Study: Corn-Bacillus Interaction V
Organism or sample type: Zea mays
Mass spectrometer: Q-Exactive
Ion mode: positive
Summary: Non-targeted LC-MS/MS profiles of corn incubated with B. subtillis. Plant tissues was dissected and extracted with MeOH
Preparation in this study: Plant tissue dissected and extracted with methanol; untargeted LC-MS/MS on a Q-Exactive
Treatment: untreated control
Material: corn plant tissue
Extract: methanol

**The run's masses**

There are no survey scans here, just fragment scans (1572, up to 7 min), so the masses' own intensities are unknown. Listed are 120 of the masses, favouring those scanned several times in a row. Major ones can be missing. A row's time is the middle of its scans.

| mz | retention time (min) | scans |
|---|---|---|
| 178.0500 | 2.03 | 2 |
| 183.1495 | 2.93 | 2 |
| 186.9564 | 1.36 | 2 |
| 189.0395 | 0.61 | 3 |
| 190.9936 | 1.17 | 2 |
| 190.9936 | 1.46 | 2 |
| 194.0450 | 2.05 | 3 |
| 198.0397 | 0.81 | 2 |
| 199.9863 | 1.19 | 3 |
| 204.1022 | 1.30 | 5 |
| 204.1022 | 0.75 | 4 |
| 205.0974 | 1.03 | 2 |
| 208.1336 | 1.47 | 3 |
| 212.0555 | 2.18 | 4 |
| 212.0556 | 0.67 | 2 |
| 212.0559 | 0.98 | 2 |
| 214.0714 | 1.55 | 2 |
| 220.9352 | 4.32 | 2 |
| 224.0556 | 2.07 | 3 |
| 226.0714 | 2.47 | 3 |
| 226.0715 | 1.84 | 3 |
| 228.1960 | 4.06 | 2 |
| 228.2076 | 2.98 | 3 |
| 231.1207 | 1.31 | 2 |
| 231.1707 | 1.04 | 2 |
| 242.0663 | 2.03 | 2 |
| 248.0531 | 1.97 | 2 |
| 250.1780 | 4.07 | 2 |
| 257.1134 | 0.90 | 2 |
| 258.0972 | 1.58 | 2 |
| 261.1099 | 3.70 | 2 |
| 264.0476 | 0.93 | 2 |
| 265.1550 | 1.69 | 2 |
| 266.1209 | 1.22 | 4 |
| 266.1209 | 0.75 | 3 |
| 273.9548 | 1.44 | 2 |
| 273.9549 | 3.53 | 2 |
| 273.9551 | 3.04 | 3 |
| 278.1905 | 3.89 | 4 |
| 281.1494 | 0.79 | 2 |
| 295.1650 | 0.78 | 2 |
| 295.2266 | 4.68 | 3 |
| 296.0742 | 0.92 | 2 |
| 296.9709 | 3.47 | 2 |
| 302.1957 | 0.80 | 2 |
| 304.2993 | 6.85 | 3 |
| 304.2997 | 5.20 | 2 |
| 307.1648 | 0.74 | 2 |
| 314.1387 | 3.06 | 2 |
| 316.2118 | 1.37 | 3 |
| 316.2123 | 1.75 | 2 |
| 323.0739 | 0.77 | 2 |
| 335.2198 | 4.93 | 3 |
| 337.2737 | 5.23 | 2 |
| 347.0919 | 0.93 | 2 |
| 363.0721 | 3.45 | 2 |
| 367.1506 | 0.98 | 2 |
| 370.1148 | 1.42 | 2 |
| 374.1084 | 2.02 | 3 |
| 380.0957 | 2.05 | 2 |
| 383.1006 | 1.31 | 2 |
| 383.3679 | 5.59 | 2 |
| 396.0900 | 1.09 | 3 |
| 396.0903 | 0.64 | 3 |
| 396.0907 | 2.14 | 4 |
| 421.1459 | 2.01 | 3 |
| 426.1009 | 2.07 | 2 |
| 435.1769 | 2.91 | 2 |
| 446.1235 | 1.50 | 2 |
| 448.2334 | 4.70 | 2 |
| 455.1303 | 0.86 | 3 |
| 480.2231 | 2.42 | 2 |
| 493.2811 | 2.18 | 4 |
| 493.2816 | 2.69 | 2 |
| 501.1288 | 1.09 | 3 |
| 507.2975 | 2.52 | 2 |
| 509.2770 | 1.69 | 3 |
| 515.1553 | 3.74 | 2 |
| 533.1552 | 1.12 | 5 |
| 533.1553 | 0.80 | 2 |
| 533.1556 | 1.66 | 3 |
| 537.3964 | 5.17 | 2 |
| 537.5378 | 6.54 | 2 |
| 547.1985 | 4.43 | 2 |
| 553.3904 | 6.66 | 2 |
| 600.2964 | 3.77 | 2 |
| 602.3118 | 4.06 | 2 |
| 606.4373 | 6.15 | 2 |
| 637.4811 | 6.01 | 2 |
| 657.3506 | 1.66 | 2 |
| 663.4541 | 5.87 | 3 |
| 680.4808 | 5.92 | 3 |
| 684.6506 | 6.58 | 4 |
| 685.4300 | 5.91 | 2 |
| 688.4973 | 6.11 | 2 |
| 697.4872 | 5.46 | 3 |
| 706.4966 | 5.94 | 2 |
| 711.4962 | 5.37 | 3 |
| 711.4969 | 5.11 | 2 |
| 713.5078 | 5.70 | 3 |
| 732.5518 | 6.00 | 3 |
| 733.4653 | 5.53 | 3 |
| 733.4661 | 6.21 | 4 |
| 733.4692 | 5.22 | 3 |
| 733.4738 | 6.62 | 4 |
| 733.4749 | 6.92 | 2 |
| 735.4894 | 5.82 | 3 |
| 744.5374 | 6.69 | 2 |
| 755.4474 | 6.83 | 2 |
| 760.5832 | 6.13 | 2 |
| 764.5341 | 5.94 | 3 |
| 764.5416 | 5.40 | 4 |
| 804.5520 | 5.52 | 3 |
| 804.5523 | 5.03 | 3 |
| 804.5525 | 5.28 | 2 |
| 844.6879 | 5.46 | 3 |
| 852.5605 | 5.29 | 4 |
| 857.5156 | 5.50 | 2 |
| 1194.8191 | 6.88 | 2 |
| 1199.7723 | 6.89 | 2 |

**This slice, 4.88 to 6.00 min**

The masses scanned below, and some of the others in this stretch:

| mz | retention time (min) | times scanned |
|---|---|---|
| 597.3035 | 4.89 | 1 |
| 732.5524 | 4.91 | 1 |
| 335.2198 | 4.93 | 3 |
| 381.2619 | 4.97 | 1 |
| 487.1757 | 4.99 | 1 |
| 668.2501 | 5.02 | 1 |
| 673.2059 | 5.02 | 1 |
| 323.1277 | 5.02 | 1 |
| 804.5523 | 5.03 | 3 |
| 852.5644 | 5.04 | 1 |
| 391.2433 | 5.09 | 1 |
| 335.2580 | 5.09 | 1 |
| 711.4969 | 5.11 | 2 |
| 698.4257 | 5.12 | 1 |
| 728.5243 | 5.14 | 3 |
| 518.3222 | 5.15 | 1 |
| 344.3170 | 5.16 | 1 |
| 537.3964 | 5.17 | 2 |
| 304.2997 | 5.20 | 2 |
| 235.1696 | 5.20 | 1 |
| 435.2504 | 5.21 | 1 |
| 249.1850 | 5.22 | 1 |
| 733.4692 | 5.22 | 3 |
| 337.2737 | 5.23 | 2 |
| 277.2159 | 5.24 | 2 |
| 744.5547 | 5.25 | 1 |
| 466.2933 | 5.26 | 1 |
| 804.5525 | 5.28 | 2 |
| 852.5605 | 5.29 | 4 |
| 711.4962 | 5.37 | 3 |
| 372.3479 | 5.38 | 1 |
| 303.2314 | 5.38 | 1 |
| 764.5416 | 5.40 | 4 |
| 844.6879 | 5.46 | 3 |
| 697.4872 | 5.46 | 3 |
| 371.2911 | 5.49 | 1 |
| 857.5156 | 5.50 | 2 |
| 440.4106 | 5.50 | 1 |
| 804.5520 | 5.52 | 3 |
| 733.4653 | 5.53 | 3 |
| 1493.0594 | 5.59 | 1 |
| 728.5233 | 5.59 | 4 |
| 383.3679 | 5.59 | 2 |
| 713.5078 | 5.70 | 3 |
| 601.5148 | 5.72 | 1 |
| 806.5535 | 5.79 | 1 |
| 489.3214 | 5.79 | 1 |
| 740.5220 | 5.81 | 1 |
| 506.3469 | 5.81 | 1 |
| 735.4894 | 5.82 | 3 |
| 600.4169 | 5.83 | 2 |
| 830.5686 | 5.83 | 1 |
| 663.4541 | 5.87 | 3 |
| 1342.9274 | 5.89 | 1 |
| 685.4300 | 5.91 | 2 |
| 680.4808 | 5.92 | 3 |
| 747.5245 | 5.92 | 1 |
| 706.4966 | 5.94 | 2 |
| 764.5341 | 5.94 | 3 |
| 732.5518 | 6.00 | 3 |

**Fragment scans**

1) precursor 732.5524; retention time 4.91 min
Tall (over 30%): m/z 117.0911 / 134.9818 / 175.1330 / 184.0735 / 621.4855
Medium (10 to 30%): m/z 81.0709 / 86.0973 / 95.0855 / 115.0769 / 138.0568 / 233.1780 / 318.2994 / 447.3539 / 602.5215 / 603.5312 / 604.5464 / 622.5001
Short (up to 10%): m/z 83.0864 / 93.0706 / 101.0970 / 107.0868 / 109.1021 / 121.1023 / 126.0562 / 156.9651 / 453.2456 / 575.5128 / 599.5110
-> phosphatidylcholine; PC 32:1; C40H78NO8P; [M+H]+. Only the total of carbons and double bonds is known.
Peak assignments:
- m/z 622.5001 C37H69NO4P+
- m/z 621.4855 C34H70O7P+
- m/z 604.5464 C35H75NO4P+
- m/z 318.2994 C18H40NO3+
- m/z 233.1780 C15H23NO+•
- m/z 184.0735 C5H15NO4P+
- m/z 175.1330 C9H19O3+
- m/z 121.1023 C9H13+
- m/z 117.0911 C6H13O2+
- m/z 109.1021 C8H13+
- m/z 95.0855 C7H11+
- m/z 93.0706 C7H9+
- m/z 86.0973 C5H12N+
- m/z 83.0864 C6H11+
- m/z 81.0709 C6H9+

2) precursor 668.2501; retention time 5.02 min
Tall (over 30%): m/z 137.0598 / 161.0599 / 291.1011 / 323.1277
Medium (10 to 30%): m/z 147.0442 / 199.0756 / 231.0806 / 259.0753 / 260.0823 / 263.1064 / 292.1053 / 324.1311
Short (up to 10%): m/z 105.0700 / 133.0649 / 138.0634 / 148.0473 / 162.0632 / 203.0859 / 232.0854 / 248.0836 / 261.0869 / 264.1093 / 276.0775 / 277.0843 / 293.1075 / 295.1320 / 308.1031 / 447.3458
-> C38H38NO10+; most likely C38H34O10 as [M+NH4]+. No structure assigned.
Structure candidates for C38H34O10 [M+NH4]+, most likely first:
- COc1cc(C2Oc3c(OC)cc(C=CCOC(=O)C=Cc4ccc(O)cc4)cc3C2COC(=O)C=Cc2ccc(O)cc2)ccc1O (in silico) (0.16)
- COc1cc(C2Oc3c(ccc(C=CCOC(=O)C=Cc4ccc(O)cc4)c3OC)C2COC(=O)C=Cc2ccc(O)cc2)ccc1O (in silico) (0.03)
- something else (0.81)
Peak assignments:
- m/z 323.1277 C20H19O4+
- m/z 291.1011 C19H15O3+
- m/z 263.1064 C18H15O2+
- m/z 260.0823 C18H12O2+•
- m/z 259.0753 C18H11O2+
- m/z 231.0806 C17H11O+
- m/z 199.0756 C13H11O2+
- m/z 161.0599 C10H9O2+
- m/z 147.0442 C9H7O2+
- m/z 137.0598 C8H9O2+
- m/z 133.0649 C9H9O+

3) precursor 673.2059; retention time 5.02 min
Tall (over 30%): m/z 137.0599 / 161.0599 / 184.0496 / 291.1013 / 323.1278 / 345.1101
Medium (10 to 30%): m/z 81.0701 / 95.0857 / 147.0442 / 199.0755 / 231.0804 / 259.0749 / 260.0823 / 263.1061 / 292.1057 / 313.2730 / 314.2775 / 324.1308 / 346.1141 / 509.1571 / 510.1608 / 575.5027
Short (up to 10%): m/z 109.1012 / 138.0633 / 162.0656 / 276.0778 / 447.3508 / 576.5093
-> Comes out with scan 2, and the two masses fit one molecule, C38H34O10, as [M+NH4]+ there and [M+Na]+ here. That would make the ion C38H34NaO10+.
Structure candidates for C38H34O10 [M+Na]+, most likely first:
- COc1cc(C2Oc3c(OC)cc(C=CCOC(=O)C=Cc4ccc(O)cc4)cc3C2COC(=O)C=Cc2ccc(O)cc2)ccc1O (in silico) (0.11)
- COc1cc(C2Oc3c(ccc(C=CCOC(=O)C=Cc4ccc(O)cc4)c3OC)C2COC(=O)C=Cc2ccc(O)cc2)ccc1O (in silico) (0.03)
- something else (0.86)
Peak assignments:
- m/z 345.1101 C20H18NaO4+
- m/z 323.1278 C20H19O4+
- m/z 291.1013 C19H15O3+
- m/z 263.1061 C18H15O2+
- m/z 259.0749 C18H11O2+
- m/z 231.0804 C17H11O+
- m/z 199.0755 C13H11O2+
- m/z 184.0496 C10H9NaO2+•
- m/z 161.0599 C10H9O2+
- m/z 147.0442 C9H7O2+
- m/z 137.0599 C8H9O2+
- m/z 109.1012 C8H13+
- m/z 95.0857 C7H11+
- m/z 81.0701 C6H9+

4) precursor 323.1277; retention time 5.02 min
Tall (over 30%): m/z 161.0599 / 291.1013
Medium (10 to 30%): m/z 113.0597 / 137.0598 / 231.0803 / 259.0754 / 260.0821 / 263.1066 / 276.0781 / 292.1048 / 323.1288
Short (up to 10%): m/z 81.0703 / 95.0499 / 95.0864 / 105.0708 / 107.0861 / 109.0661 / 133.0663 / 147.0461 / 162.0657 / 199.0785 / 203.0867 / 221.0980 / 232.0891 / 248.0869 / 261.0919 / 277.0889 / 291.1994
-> Composition C20H19O4+; not identified further.
Peak assignments:
- m/z 323.1288 precursor
- m/z 291.1013 C19H15O3+
- m/z 276.0781 C18H12O3+•
- m/z 263.1066 C18H15O2+
- m/z 261.0919 C18H13O2+
- m/z 260.0821 C18H12O2+•
- m/z 259.0754 C18H11O2+
- m/z 231.0803 C17H11O+
- m/z 203.0867 C16H11+
- m/z 161.0599 C10H9O2+
- m/z 137.0598 C8H9O2+
- m/z 113.0597 C6H9O2+
- m/z 81.0703 C6H9+

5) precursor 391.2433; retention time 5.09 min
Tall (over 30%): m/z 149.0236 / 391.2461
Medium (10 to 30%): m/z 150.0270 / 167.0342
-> Best ion formula, uncertain: C21H36NaO5+.
Peak assignments:
- m/z 391.2461 precursor
- m/z 167.0342 C8H7O4+
- m/z 149.0236 C8H5O3+

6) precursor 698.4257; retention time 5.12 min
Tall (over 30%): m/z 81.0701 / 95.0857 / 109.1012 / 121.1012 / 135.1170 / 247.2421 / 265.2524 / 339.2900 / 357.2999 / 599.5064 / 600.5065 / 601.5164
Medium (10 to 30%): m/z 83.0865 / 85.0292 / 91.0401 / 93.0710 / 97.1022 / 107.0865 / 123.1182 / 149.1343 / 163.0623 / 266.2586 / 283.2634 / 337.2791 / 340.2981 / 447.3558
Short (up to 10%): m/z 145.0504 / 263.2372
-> Small ions: 135.1170 C10H15+, 121.1012 C9H13+, 109.1012 C8H13+, 107.0865 C8H11+, 97.1022 C7H13+, 95.0857 C7H11+, 85.0292 C4H5O2+, 83.0865 C6H11+, 81.0701 C6H9+. Tentative formulas, best first: C33H65NO12P+, score 0.18.

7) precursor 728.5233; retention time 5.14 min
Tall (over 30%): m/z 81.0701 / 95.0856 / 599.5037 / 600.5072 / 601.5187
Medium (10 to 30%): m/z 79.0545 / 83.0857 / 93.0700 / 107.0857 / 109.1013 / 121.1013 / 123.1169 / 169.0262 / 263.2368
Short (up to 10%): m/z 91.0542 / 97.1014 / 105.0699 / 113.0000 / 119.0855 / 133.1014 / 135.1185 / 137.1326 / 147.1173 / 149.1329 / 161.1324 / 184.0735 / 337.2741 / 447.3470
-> Best ion formula, uncertain: C40H75NO8P+.
Peak assignments:
- m/z 601.5187 C39H69O4+
- m/z 599.5037 C39H67O4+
- m/z 447.3470 C28H47O4+
- m/z 337.2741 C21H37O3+
- m/z 263.2368 C18H31O+
- m/z 184.0735 C5H15NO4P+
- m/z 169.0262 C4H10O5P+
- m/z 161.1324 C12H17+
- m/z 149.1329 C11H17+
- m/z 147.1173 C11H15+
- m/z 137.1326 C10H17+
- m/z 133.1014 C10H13+
- m/z 123.1169 C9H15+
- m/z 121.1013 C9H13+
- m/z 119.0855 C9H11+
- m/z 113.0000 CH6O4P+
- m/z 109.1013 C8H13+
- m/z 107.0857 C8H11+
- m/z 105.0699 C8H9+
- m/z 97.1014 C7H13+
- m/z 95.0856 C7H11+
- m/z 93.0700 C7H9+
- m/z 91.0542 C7H7+
- m/z 83.0857 C6H11+
- m/z 81.0701 C6H9+
- m/z 79.0545 C6H7+

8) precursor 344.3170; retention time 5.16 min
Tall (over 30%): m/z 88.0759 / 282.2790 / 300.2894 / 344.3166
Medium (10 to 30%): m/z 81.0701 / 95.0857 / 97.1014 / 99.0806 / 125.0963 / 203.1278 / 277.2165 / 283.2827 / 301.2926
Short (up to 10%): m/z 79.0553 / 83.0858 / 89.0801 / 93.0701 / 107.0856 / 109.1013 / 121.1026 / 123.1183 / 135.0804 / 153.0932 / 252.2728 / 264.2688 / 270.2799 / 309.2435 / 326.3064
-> Composition C20H42NO3+; not identified further.
Peak assignments:
- m/z 344.3166 precursor
- m/z 326.3064 C20H40NO2+
- m/z 300.2894 C18H38NO2+
- m/z 282.2790 C18H36NO+
- m/z 270.2799 C17H36NO+
- m/z 264.2688 C18H34N+
- m/z 135.0804 C9H11O+
- m/z 125.0963 C8H13O+
- m/z 109.1013 C8H13+
- m/z 107.0856 C8H11+
- m/z 99.0806 C6H11O+
- m/z 97.1014 C7H13+
- m/z 95.0857 C7H11+
- m/z 93.0701 C7H9+
- m/z 88.0759 C4H10NO+
- m/z 83.0858 C6H11+
- m/z 81.0701 C6H9+
- m/z 79.0553 C6H7+

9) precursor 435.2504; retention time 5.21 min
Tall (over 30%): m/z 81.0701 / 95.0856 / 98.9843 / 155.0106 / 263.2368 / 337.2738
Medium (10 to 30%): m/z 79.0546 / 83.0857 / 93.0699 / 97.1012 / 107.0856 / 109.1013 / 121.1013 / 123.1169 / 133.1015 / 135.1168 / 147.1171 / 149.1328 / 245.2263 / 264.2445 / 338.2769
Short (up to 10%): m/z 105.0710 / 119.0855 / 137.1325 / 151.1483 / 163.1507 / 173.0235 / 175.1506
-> C21H40O7P+; most likely C21H39O7P as [M+H]+. No structure assigned. Class: Glycerophospholipids.
Peak assignments:
- m/z 337.2738 C21H37O3+
- m/z 263.2368 C18H31O+
- m/z 245.2263 C18H29+
- m/z 155.0106 C3H8O5P+
- m/z 151.1483 C11H19+
- m/z 149.1328 C11H17+
- m/z 147.1171 C11H15+
- m/z 137.1325 C10H17+
- m/z 135.1168 C10H15+
- m/z 133.1015 C10H13+
- m/z 123.1169 C9H15+
- m/z 121.1013 C9H13+
- m/z 119.0855 C9H11+
- m/z 109.1013 C8H13+
- m/z 107.0856 C8H11+
- m/z 98.9843 H4O4P+
- m/z 97.1012 C7H13+
- m/z 95.0856 C7H11+
- m/z 93.0699 C7H9+
- m/z 83.0857 C6H11+
- m/z 81.0701 C6H9+
- m/z 79.0546 C6H7+

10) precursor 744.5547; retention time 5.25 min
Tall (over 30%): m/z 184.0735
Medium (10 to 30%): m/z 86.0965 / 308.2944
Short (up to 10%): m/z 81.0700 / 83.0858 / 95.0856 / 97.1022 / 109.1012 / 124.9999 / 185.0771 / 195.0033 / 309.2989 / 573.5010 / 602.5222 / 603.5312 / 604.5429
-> Composition C41H79NO8P+; not identified further.
Peak assignments:
- m/z 308.2944 C20H38NO+
- m/z 184.0735 C5H15NO4P+
- m/z 124.9999 C2H6O4P+
- m/z 95.0856 C7H11+
- m/z 86.0965 C5H12N+
- m/z 81.0700 C6H9+

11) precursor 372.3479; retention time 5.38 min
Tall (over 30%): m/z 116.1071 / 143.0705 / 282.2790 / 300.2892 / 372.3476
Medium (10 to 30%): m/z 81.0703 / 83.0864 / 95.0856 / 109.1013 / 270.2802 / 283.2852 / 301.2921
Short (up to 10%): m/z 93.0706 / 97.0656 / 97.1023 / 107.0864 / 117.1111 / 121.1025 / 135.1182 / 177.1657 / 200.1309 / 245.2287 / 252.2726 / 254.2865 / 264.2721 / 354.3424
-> C22H46NO3+; most likely C22H45NO3 as [M+H]+. No structure assigned.
Peak assignments:
- m/z 372.3476 precursor
- m/z 300.2892 C18H38NO2+
- m/z 282.2790 C18H36NO+
- m/z 270.2802 C17H36NO+
- m/z 143.0705 C7H11O3+
- m/z 116.1071 C6H14NO+
- m/z 109.1013 C8H13+
- m/z 95.0856 C7H11+
- m/z 83.0864 C6H11+
- m/z 81.0703 C6H9+

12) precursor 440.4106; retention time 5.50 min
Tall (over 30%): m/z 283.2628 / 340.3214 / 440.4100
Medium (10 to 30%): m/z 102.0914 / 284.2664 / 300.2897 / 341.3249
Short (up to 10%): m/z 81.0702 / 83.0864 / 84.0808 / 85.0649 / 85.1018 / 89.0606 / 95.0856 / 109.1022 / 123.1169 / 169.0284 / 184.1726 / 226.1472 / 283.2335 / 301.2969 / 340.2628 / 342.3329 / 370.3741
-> C27H54NO3+; most likely C27H53NO3 as [M+H]+. No structure assigned.
Structure candidates for C27H53NO3 [M+H]+, most likely first:
- CCCCCCCCCCCCCCCC(=O)OCCN1C(C)(C)CC(O)CC1(C)C (in silico) (0.20)
- something else (0.80)
Peak assignments:
- m/z 440.4100 precursor
- m/z 340.3214 C21H42NO2+
- m/z 300.2897 C18H38NO2+
- m/z 283.2628 C18H35O2+
- m/z 123.1169 C9H15+
- m/z 102.0914 C5H12NO+
- m/z 95.0856 C7H11+
- m/z 85.0649 C5H9O+
- m/z 84.0808 C5H10N+
- m/z 81.0702 C6H9+

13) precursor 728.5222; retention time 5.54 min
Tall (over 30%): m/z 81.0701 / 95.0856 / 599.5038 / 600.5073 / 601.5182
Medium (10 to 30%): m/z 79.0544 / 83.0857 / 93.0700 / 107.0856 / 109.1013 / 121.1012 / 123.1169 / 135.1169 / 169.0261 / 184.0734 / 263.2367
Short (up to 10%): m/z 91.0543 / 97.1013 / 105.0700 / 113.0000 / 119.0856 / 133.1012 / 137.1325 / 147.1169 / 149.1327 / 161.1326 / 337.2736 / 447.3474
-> Best ion formula, uncertain: C40H75NO8P+.
Peak assignments:
- m/z 601.5182 C39H69O4+
- m/z 599.5038 C39H67O4+
- m/z 447.3474 C28H47O4+
- m/z 337.2736 C21H37O3+
- m/z 263.2367 C18H31O+
- m/z 184.0734 C5H15NO4P+
- m/z 169.0261 C4H10O5P+
- m/z 161.1326 C12H17+
- m/z 149.1327 C11H17+
- m/z 147.1169 C11H15+
- m/z 137.1325 C10H17+
- m/z 135.1169 C10H15+
- m/z 133.1012 C10H13+
- m/z 123.1169 C9H15+
- m/z 121.1012 C9H13+
- m/z 119.0856 C9H11+
- m/z 113.0000 CH6O4P+
- m/z 109.1013 C8H13+
- m/z 107.0856 C8H11+
- m/z 105.0700 C8H9+
- m/z 97.1013 C7H13+
- m/z 95.0856 C7H11+
- m/z 93.0700 C7H9+
- m/z 91.0543 C7H7+
- m/z 83.0857 C6H11+
- m/z 81.0701 C6H9+
- m/z 79.0544 C6H7+

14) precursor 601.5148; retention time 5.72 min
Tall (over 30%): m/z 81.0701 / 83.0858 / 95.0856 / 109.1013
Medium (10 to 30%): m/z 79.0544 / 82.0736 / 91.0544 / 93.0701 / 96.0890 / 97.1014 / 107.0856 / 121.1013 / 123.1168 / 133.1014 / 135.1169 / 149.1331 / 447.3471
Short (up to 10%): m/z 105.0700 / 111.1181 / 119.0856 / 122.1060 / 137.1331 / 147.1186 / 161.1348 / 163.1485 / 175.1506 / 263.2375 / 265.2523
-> C39H69O4+; most likely C39H70O5 as [M+H-H2O]+. No structure assigned.
Peak assignments:
- m/z 447.3471 C28H47O4+
- m/z 265.2523 C18H33O+
- m/z 263.2375 C18H31O+
- m/z 163.1485 C12H19+
- m/z 149.1331 C11H17+
- m/z 137.1331 C10H17+
- m/z 135.1169 C10H15+
- m/z 133.1014 C10H13+
- m/z 123.1168 C9H15+
- m/z 121.1013 C9H13+
- m/z 119.0856 C9H11+
- m/z 109.1013 C8H13+
- m/z 107.0856 C8H11+
- m/z 105.0700 C8H9+
- m/z 97.1014 C7H13+
- m/z 95.0856 C7H11+
- m/z 93.0701 C7H9+
- m/z 91.0544 C7H7+
- m/z 83.0858 C6H11+
- m/z 81.0701 C6H9+
- m/z 79.0544 C6H7+

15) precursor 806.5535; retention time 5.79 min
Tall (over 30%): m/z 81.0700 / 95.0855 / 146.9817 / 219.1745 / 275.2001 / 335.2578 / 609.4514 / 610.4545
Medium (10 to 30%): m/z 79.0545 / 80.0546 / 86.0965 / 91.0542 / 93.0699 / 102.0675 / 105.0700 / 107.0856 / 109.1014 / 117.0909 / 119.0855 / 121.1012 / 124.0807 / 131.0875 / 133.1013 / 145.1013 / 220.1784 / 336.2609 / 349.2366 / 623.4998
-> Small ions: 145.1013 C11H13+, 133.1013 C10H13+, 121.1012 C9H13+, 119.0855 C9H11+, 109.1014 C8H13+, 107.0856 C8H11+, 105.0700 C8H9+, 95.0855 C7H11+, 93.0699 C7H9+, 91.0542 C7H7+, 86.0965 C5H12N+, 81.0700 C6H9+, 79.0545 C6H7+. Often a marker: 91.0542 (benzyl or tropylium), 86.0965 (leucine or isoleucine immonium); isomers are possible.

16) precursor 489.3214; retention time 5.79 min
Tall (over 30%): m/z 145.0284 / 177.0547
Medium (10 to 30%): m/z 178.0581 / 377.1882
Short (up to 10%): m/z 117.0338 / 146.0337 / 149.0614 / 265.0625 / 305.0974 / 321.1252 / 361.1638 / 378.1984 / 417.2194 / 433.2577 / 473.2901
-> Best ion formula, uncertain: C29H45O6+.
Peak assignments:
- m/z 361.1638 C20H25O6+
- m/z 177.0547 C10H9O3+
- m/z 145.0284 C9H5O2+
- m/z 117.0338 C8H5O+

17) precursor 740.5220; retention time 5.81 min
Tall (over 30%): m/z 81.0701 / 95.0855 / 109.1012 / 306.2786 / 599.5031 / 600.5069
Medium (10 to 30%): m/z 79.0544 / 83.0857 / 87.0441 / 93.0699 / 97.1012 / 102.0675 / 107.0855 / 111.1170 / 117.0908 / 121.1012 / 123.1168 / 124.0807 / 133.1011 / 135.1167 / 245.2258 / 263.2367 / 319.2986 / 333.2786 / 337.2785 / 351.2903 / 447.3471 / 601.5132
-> Fragments are those of a phosphatidylethanolamine. Mass fits PE 36:4, C41H74NO8P, as [M+H]+.
Peak assignments:
- m/z 599.5031 C39H67O4+
- m/z 447.3471 C28H47O4+
- m/z 351.2903 C22H39O3+
- m/z 337.2785 C24H35N+•
- m/z 333.2786 C22H37O2+
- m/z 319.2986 C22H39O+
- m/z 306.2786 C20H36NO+
- m/z 263.2367 C18H31O+
- m/z 245.2258 C18H29+
- m/z 135.1167 C10H15+
- m/z 133.1011 C10H13+
- m/z 123.1168 C9H15+
- m/z 121.1012 C9H13+
- m/z 117.0908 C6H13O2+
- m/z 111.1170 C8H15+
- m/z 109.1012 C8H13+
- m/z 107.0855 C8H11+
- m/z 97.1012 C7H13+
- m/z 95.0855 C7H11+
- m/z 93.0699 C7H9+
- m/z 87.0441 C4H7O2+
- m/z 83.0857 C6H11+
- m/z 81.0701 C6H9+
- m/z 79.0544 C6H7+

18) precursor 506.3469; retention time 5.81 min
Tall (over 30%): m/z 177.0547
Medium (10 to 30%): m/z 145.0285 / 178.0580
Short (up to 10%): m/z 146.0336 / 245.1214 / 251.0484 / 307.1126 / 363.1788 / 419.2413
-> Best ion formula, uncertain: C29H48NO6+. Another ion of the same compound would help confirm this.
Peak assignments:
- m/z 419.2413 C24H35O6+
- m/z 363.1788 C20H27O6+
- m/z 177.0547 C10H9O3+
- m/z 145.0285 C9H5O2+

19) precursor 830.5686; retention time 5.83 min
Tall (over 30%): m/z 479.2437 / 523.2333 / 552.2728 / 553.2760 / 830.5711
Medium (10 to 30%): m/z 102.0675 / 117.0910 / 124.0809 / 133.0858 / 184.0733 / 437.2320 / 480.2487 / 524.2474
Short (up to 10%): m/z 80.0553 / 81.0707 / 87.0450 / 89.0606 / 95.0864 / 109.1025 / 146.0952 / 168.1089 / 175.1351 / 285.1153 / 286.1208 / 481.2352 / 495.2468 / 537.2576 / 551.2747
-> Small ions: 95.0864 C7H11+, 89.0606 C4H9O2+, 87.0450 C4H7O2+, 81.0707 C6H9+.

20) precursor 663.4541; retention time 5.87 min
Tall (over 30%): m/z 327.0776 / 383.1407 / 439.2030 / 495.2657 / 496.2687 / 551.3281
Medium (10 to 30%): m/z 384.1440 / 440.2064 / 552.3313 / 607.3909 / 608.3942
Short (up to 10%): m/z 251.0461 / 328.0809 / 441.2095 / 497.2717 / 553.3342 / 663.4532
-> Tris(2,4-di-tert-butylphenyl)phosphate, C42H63O4P, [M+H]+, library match (level 2). SMILES CC(C)(C)c1ccc(OP(=O)(Oc2ccc(C(C)(C)C)cc2C(C)(C)C)Oc2ccc(C(C)(C)C)cc2C(C)(C)C)c(C(C)(C)C)c1.
Peak assignments:
- m/z 663.4532 precursor
- m/z 607.3909 C38H56O4P+
- m/z 551.3281 C34H48O4P+
- m/z 495.2657 C30H40O4P+
- m/z 439.2030 C26H32O4P+
- m/z 383.1407 C22H24O4P+
- m/z 327.0776 C18H16O4P+

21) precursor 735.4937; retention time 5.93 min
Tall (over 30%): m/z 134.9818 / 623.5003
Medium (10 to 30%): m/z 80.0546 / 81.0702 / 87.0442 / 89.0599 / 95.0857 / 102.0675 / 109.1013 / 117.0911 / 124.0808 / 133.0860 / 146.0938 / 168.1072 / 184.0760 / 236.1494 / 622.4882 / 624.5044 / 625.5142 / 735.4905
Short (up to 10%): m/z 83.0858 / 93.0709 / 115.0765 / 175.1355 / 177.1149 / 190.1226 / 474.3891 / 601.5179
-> Composition C40H73NaO8P+; not identified further. Another ion of the same compound would help confirm this.
Peak assignments:
- m/z 735.4905 precursor
- m/z 625.5142 C39H70NaO4+
- m/z 134.9818 CH5NaO4P+
- m/z 117.0911 C6H13O2+
- m/z 109.1013 C8H13+
- m/z 95.0857 C7H11+
- m/z 93.0709 C7H9+
- m/z 87.0442 C4H7O2+
- m/z 83.0858 C6H11+
- m/z 81.0702 C6H9+

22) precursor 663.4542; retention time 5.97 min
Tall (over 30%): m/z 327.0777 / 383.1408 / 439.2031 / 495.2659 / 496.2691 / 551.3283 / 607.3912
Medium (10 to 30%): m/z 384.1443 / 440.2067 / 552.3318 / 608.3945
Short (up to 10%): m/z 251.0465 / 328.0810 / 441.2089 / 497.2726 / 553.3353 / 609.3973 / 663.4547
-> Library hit: Tris(2,4-di-tert-butylphenyl)phosphate; C42H63O4P; [M+H]+; CC(C)(C)c1ccc(OP(=O)(Oc2ccc(C(C)(C)C)cc2C(C)(C)C)Oc2ccc(C(C)(C)C)cc2C(C)(C)C)c(C(C)(C)C)c1.
Peak assignments:
- m/z 663.4547 precursor
- m/z 607.3912 C38H56O4P+
- m/z 551.3283 C34H48O4P+
- m/z 495.2659 C30H40O4P+
- m/z 439.2031 C26H32O4P+
- m/z 383.1408 C22H24O4P+
- m/z 327.0777 C18H16O4P+

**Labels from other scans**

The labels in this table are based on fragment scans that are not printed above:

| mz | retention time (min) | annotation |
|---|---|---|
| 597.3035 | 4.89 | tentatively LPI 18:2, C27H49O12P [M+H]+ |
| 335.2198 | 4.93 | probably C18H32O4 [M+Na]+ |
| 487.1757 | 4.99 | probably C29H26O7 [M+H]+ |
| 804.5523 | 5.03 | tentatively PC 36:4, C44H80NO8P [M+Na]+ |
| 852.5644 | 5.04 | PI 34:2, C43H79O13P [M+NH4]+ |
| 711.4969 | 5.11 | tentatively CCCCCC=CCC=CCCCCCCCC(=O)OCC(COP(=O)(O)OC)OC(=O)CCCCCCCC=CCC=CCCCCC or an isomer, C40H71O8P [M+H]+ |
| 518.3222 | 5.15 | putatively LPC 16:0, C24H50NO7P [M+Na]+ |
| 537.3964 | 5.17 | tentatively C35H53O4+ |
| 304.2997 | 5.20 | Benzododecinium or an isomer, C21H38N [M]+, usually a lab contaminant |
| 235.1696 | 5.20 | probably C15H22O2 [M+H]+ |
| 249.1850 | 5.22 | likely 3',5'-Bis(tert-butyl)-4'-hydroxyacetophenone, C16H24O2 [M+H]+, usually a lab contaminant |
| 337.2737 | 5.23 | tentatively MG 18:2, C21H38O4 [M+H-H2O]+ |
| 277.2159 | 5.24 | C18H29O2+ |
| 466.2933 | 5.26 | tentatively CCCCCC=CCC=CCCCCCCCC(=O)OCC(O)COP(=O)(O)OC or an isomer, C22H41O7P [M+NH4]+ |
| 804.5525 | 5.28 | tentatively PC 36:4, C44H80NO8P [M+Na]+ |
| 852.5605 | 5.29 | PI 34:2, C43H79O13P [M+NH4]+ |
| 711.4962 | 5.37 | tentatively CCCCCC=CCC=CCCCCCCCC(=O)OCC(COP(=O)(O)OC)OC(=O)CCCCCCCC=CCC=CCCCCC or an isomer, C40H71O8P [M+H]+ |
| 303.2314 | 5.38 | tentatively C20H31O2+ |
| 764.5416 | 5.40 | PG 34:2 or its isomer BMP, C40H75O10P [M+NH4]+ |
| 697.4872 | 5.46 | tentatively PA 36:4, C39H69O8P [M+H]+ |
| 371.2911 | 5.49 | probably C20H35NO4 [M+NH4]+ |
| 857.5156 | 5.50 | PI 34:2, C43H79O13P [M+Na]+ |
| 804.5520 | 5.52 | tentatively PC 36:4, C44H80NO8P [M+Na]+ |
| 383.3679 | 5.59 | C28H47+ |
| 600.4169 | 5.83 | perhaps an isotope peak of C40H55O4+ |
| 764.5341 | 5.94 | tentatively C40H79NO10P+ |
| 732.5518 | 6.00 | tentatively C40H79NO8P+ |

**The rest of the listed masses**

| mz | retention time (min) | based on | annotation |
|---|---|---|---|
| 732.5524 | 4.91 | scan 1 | PC 32:1, C40H78NO8P [M+H]+ |
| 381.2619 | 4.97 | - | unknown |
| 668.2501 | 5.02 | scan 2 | probably C38H34O10 [M+NH4]+ |
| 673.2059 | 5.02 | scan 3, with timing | probably [M+Na]+ of the molecule that gives 668.2501 (C38H34O10) |
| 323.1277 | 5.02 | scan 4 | C20H19O4+ |
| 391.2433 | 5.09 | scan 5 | tentatively C21H36NaO5+ |
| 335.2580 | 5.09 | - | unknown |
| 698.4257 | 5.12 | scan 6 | unknown |
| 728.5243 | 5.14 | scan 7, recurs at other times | tentatively C40H75NO8P+ (perhaps background, or a peak's tail) |
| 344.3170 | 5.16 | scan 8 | C20H42NO3+ |
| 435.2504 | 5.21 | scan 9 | probably C21H39O7P [M+H]+ |
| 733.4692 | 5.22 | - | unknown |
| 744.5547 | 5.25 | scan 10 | C41H79NO8P+ |
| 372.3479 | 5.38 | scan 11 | probably C22H45NO3 [M+H]+ |
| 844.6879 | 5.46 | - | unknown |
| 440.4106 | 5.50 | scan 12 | probably C27H53NO3 [M+H]+ |
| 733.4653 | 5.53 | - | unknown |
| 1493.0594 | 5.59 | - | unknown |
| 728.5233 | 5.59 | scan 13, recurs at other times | tentatively C40H75NO8P+ (perhaps background, or a peak's tail) |
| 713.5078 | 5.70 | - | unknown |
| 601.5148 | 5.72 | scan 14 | probably C39H70O5 [M+H-H2O]+ |
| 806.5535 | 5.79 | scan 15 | unknown |
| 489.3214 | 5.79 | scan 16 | tentatively C29H45O6+ |
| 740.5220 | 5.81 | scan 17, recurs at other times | PE 36:4, C41H74NO8P [M+H]+ (perhaps background, or a peak's tail) |
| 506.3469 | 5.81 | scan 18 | tentatively C29H48NO6+ |
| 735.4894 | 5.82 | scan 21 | probably C40H73NaO8P+ |
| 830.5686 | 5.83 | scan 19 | unknown |
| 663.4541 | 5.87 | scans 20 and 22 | putatively Tris(2,4-di-tert-butylphenyl)phosphate, C42H63O4P [M+H]+, usually a lab contaminant |
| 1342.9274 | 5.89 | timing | probably [2M+NH4]+ of the molecule that gives 663.4541 (putatively Tris(2,4-di-tert-butylphenyl)phosphate), usually a lab contaminant |
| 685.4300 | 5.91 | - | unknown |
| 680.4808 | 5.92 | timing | probably [M+NH4]+ of the molecule that gives 663.4541 (putatively Tris(2,4-di-tert-butylphenyl)phosphate), usually a lab contaminant |
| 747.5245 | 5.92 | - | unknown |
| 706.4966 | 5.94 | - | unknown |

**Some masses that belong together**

- At 5.02 min, 2 masses probably come from one molecule, C38H34O10: 668.2501 [M+NH4]+ and 673.2059 [M+Na]+.
- At 5.87 min, 3 masses probably come from one molecule, putatively Tris(2,4-di-tert-butylphenyl)phosphate (C42H63O4P), usually a lab contaminant: 663.4541 [M+H]+, 680.4808 [M+NH4]+ and 1342.9274 [2M+NH4]+.